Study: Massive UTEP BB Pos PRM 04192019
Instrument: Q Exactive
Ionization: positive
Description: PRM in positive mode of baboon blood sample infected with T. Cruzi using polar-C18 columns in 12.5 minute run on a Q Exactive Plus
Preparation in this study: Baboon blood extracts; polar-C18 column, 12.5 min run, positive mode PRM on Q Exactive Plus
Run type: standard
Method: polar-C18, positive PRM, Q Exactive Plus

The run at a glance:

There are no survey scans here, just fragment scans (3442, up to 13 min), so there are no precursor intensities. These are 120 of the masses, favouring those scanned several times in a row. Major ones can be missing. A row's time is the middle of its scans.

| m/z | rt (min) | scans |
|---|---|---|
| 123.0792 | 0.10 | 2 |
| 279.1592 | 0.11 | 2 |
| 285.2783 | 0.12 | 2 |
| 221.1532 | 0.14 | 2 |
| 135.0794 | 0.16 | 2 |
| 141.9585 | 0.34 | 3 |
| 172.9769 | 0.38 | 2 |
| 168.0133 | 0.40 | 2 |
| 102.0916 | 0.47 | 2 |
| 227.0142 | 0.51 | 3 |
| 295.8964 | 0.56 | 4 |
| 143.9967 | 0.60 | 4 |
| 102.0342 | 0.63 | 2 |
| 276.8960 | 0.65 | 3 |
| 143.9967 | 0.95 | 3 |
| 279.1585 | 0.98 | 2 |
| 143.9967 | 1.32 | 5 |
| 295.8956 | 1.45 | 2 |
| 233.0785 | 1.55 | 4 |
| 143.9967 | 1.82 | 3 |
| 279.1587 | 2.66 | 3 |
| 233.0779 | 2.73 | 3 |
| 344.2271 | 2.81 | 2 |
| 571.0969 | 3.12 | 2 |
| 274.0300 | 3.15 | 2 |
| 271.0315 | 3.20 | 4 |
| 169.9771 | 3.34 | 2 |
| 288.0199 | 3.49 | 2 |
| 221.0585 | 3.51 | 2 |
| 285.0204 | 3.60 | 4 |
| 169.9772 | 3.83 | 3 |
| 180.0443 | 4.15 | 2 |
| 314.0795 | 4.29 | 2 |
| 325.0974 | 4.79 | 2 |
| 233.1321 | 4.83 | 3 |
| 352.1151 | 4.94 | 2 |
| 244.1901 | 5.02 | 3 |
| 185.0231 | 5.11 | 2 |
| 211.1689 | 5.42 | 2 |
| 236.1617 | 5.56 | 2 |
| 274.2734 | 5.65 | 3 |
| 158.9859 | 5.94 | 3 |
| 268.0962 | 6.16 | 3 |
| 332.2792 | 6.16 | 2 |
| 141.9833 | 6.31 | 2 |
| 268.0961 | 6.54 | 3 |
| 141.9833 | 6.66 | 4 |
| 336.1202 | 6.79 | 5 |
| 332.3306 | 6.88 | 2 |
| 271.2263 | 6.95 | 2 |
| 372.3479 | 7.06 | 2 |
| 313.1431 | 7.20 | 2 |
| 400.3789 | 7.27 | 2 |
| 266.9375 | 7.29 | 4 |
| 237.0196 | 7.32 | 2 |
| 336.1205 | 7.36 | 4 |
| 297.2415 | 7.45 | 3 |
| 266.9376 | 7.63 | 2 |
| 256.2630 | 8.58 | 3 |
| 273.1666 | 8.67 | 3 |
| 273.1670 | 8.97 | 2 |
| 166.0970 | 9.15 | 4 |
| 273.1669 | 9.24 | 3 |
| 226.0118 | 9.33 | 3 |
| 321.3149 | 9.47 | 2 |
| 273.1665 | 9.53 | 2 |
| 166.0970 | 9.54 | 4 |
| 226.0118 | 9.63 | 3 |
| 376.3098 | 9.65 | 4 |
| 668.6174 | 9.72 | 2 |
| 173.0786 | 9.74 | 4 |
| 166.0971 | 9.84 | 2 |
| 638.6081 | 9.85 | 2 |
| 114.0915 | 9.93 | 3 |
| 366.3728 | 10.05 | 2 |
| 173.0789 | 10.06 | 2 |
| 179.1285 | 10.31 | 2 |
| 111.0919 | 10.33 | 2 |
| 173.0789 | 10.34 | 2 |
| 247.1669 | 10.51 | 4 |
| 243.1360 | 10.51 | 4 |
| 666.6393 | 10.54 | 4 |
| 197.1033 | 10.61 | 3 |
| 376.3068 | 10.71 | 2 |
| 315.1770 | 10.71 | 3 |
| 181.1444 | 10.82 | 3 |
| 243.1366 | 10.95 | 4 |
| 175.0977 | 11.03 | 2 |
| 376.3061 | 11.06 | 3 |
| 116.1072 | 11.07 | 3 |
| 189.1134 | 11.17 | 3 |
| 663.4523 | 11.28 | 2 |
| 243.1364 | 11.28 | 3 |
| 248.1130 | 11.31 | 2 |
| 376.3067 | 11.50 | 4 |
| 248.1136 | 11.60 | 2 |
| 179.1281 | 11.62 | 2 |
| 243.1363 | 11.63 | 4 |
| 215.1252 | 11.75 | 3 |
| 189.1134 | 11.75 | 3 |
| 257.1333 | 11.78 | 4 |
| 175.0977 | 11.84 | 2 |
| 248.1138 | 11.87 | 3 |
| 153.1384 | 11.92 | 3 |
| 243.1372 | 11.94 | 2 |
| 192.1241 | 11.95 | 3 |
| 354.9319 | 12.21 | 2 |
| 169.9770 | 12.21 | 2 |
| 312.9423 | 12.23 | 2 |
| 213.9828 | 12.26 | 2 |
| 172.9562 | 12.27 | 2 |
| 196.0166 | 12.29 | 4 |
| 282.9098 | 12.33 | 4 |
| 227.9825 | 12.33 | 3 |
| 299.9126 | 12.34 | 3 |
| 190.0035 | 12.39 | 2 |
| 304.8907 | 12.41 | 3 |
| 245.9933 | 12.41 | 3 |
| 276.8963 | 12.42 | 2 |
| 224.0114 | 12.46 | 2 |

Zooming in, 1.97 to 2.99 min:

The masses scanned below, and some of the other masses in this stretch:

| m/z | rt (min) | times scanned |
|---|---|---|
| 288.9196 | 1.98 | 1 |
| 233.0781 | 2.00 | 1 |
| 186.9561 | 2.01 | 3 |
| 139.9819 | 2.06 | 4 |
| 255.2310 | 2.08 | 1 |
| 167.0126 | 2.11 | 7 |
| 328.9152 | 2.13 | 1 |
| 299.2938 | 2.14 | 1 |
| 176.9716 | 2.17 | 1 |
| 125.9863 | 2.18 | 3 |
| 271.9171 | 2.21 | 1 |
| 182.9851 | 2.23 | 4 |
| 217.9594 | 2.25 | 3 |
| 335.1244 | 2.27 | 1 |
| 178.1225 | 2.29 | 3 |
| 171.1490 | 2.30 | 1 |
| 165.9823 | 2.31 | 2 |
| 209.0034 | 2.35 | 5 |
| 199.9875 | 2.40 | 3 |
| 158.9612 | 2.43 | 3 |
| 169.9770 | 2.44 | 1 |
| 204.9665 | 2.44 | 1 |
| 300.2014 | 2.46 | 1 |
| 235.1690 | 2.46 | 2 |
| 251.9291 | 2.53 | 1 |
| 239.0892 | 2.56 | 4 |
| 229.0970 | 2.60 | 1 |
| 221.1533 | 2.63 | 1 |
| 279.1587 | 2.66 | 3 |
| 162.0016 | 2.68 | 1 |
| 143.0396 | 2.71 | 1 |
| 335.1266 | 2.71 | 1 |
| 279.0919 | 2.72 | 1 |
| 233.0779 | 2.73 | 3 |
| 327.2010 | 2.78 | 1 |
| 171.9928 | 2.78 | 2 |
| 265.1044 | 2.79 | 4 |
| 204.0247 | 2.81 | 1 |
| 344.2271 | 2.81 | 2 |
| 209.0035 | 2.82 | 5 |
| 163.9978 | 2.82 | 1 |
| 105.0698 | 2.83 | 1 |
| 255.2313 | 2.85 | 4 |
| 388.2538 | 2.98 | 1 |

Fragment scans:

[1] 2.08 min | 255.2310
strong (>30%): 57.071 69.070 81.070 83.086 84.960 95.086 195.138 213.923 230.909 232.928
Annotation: Ion formula C16H31O2+; adduct and structure open.
Annotated peaks: 95.086: C7H11+ (C9H20O2 lost); 83.086: C6H11+ (C10H20O2 lost); 81.070: C6H9+ (C10H22O2 lost); 69.070: C5H9+ (C11H22O2 lost); 57.071: C4H9+ (C12H22O2 lost)

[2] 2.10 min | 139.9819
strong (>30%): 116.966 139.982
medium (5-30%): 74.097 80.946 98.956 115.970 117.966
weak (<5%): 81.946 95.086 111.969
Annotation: Likely inorganic or metal-containing ion. This scan alone may not settle the call.

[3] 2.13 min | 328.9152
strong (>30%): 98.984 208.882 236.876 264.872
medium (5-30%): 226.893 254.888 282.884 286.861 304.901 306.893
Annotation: Likely inorganic or metal-containing ion.

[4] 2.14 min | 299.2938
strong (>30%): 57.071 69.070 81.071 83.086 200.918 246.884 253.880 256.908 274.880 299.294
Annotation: C19H39O2+; most likely C19H38O2 as [M+H]+. No structure assigned. Some main peaks are unassigned, so the spectrum may be mixed.

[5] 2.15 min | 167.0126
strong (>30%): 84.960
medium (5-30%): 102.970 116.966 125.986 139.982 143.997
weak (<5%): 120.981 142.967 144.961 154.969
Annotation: Likely inorganic or metal-containing ion.

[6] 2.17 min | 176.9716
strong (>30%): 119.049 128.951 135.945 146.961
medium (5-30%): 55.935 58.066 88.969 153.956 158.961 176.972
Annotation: Likely inorganic or metal-containing ion.

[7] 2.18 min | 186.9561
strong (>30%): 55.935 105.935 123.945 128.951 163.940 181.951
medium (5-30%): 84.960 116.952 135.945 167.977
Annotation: Likely inorganic or metal-containing ion.

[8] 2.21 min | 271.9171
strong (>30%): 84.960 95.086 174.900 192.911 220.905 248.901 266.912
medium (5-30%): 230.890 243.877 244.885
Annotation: Likely inorganic or metal-containing ion.

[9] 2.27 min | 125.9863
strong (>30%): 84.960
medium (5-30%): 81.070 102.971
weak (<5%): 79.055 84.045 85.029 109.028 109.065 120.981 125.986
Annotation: Probably not a sample metabolite as such: calcium adduct ion, CaC3H4NO2+.

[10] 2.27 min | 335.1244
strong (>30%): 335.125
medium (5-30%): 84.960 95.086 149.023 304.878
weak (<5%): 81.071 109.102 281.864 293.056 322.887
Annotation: By mass alone: 109.102 C8H13+, 95.086 C7H11+, 81.071 C6H9+.

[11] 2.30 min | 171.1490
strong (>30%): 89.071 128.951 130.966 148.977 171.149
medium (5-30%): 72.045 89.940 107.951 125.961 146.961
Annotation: Ion formula probably C9H19N2O+.

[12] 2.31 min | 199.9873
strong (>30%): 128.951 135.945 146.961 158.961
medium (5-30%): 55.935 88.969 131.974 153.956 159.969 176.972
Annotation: Likely inorganic or metal-containing ion.

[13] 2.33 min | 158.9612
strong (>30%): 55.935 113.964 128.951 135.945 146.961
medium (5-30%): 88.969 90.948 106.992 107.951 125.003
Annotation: Likely inorganic or metal-containing ion.

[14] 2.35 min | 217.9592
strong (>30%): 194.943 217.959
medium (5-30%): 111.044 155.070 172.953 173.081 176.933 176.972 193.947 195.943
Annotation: Likely inorganic or metal-containing ion.

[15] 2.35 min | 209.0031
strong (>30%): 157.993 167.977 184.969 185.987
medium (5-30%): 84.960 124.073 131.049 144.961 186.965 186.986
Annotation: Likely inorganic or metal-containing ion.

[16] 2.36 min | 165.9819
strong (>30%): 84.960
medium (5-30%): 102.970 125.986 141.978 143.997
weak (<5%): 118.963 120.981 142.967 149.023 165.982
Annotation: Likely inorganic or metal-containing ion.

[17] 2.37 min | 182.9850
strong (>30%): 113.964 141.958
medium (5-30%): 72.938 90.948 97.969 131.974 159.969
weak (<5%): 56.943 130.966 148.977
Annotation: Likely inorganic or metal-containing ion.

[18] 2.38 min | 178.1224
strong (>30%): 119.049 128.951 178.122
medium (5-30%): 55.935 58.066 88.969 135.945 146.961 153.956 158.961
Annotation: Ion formula C11H16NO+; adduct and structure open. This scan alone may not settle the call.

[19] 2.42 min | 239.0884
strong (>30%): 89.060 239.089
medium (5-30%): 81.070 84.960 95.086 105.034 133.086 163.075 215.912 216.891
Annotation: By mass alone: 133.086 C6H13O3+, 95.086 C7H11+, 89.060 C4H9O2+, 81.070 C6H9+. Possible markers: 133.086 (polyethylene glycol unit), 89.060 (polyethylene glycol unit).

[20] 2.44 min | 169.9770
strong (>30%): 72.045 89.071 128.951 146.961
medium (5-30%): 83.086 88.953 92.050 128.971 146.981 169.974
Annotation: Likely inorganic or metal-containing ion. This scan alone may not settle the call.

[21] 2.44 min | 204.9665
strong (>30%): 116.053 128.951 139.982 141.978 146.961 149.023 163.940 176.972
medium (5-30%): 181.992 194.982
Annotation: Likely inorganic or metal-containing ion.

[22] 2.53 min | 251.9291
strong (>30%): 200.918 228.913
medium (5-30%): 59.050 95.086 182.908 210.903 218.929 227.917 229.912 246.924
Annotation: Likely inorganic or metal-containing ion.

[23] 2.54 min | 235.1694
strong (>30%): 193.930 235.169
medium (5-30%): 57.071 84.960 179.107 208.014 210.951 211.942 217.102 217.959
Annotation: Ion formula probably C15H23O2+.

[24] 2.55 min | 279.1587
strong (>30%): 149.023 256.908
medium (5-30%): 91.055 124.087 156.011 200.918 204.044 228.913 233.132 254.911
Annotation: Ion formula C16H23O4+; adduct and structure open.

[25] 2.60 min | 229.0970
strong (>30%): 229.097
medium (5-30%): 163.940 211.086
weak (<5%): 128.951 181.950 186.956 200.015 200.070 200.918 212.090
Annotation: Ion formula probably C13H13N2O2+.
Annotated peaks: 229.097: C13H13N2O2+ precursor; 211.086: C13H11N2O+ (H2O lost); 200.070: C12H10NO2+ (CH3N lost)

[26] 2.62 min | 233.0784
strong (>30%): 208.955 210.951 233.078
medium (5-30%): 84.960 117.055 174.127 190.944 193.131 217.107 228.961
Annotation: Ion formula probably C11H14NaO4+. This spectrum alone may not be enough to confirm it.

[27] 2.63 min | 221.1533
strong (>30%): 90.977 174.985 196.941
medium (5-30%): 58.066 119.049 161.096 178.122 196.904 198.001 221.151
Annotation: Ion formula probably C14H21O2+. Some main peaks are unassigned, so the spectrum may be mixed.

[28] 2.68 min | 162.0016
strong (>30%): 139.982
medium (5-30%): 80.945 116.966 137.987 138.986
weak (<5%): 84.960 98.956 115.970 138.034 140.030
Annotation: Likely inorganic or metal-containing ion.

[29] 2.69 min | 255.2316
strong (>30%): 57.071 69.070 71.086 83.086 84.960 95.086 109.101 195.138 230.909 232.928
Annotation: Ion formula C16H31O2+; adduct and structure open. Likely class: Fatty Acyls.
Annotated peaks: 109.101: C8H13+ (C8H18O2 lost); 95.086: C7H11+ (C9H20O2 lost); 83.086: C6H11+ (C10H20O2 lost); 71.086: C5H11+ (C11H20O2 lost); 69.070: C5H9+ (C11H22O2 lost); 57.071: C4H9+ (C12H22O2 lost)

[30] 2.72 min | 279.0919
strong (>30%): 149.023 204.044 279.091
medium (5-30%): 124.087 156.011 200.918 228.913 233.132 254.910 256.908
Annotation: By mass alone: 124.087 C6H10N3+.

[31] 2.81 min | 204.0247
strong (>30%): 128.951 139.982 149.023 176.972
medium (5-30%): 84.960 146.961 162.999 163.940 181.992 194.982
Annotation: Unassigned.

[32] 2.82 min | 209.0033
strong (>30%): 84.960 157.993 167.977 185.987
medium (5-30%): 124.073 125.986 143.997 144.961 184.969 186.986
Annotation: Likely inorganic or metal-containing ion.

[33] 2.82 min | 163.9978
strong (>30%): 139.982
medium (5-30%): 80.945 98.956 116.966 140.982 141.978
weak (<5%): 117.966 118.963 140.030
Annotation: Likely inorganic or metal-containing ion.

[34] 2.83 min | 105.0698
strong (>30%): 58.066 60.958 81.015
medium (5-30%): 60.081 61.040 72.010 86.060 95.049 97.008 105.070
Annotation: Ion formula probably C8H9+. May be an in-source fragment. Some main peaks are unassigned, so the spectrum may be mixed.

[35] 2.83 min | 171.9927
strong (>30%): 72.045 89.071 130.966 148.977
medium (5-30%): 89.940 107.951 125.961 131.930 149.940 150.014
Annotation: Likely inorganic or metal-containing ion.

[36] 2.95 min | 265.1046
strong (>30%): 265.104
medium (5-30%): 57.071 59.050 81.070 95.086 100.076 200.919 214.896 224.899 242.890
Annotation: C12H18NaO5+; most likely C12H18O5 as [M+Na]+. No structure assigned.

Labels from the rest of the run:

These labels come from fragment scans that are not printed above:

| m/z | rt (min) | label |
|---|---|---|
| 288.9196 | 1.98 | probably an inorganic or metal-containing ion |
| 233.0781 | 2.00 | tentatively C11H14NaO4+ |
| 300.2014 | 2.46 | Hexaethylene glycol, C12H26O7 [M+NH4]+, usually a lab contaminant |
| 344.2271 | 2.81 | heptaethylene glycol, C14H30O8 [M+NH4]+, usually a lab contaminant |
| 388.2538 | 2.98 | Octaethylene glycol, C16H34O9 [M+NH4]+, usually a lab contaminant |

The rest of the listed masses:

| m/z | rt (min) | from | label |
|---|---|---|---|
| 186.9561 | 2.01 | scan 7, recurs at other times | probably an inorganic or metal-containing ion (perhaps background, or a peak's tail) |
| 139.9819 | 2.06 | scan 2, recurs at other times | probably an inorganic or metal-containing ion (perhaps background, or a peak's tail) |
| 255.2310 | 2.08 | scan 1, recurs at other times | C16H31O2+ (perhaps background, or a peak's tail) |
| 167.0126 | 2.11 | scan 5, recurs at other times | probably an inorganic or metal-containing ion (perhaps background, or a peak's tail) |
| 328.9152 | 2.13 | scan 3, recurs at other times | probably an inorganic or metal-containing ion (perhaps background, or a peak's tail) |
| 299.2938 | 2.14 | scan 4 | probably C19H38O2 [M+H]+ (the spectrum may be mixed) |
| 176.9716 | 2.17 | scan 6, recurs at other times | probably an inorganic or metal-containing ion (perhaps background, or a peak's tail) |
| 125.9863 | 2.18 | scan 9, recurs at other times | probably a calcium adduct ion (perhaps background, or a peak's tail) |
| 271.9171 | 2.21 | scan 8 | probably an inorganic or metal-containing ion |
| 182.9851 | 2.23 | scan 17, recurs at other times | probably an inorganic or metal-containing ion (perhaps background, or a peak's tail) |
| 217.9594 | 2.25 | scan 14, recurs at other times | probably an inorganic or metal-containing ion (perhaps background, or a peak's tail) |
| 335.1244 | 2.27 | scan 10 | unlabelled |
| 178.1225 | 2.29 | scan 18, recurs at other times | probably C11H16NO+ (perhaps background, or a peak's tail) |
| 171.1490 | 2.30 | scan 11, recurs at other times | tentatively C9H19N2O+ (perhaps background, or a peak's tail) |
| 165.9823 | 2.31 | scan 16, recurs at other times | probably an inorganic or metal-containing ion (perhaps background, or a peak's tail) |
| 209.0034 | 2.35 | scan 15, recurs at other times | probably an inorganic or metal-containing ion (perhaps background, or a peak's tail) |
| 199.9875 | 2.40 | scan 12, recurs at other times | probably an inorganic or metal-containing ion (perhaps background, or a peak's tail) |
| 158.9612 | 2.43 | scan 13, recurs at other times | probably an inorganic or metal-containing ion (perhaps background, or a peak's tail) |
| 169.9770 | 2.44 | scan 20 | probably an inorganic or metal-containing ion |
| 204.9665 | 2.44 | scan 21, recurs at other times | probably an inorganic or metal-containing ion (perhaps background, or a peak's tail) |
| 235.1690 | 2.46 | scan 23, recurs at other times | tentatively C15H23O2+ (perhaps background, or a peak's tail) |
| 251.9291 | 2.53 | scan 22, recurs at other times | probably an inorganic or metal-containing ion (perhaps background, or a peak's tail) |
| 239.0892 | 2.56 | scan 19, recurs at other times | unlabelled (perhaps background, or a peak's tail) |
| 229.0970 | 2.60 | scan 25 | tentatively C13H13N2O2+ |
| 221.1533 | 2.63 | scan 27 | tentatively C14H21O2+ (the spectrum may be mixed) |
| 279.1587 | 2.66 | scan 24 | probably C16H23O4+ |
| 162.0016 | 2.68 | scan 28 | probably an inorganic or metal-containing ion |
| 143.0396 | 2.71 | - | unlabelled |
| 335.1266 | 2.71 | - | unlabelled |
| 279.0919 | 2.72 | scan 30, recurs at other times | unlabelled (perhaps background, or a peak's tail) |
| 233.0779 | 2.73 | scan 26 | tentatively C11H14NaO4+ |
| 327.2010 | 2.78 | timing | probably [M+H]+ of the molecule that gives 344.2271 (heptaethylene glycol), usually a lab contaminant |
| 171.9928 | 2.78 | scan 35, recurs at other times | probably an inorganic or metal-containing ion (perhaps background, or a peak's tail) |
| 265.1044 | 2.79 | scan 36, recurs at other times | probably C12H18O5 [M+Na]+ (perhaps background, or a peak's tail) |
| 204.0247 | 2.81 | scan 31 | unlabelled |
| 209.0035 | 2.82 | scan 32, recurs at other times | probably an inorganic or metal-containing ion (perhaps background, or a peak's tail) |
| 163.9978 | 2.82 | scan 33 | probably an inorganic or metal-containing ion |
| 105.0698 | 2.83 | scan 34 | tentatively C8H9+ (the spectrum may be mixed) |
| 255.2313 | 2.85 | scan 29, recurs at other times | C16H31O2+ (perhaps background, or a peak's tail) |

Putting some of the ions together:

- At 2.81 min, 2 masses probably come from one molecule, heptaethylene glycol (C14H30O8), usually a lab contaminant: 344.2271 [M+NH4]+ and 327.2010 [M+H]+.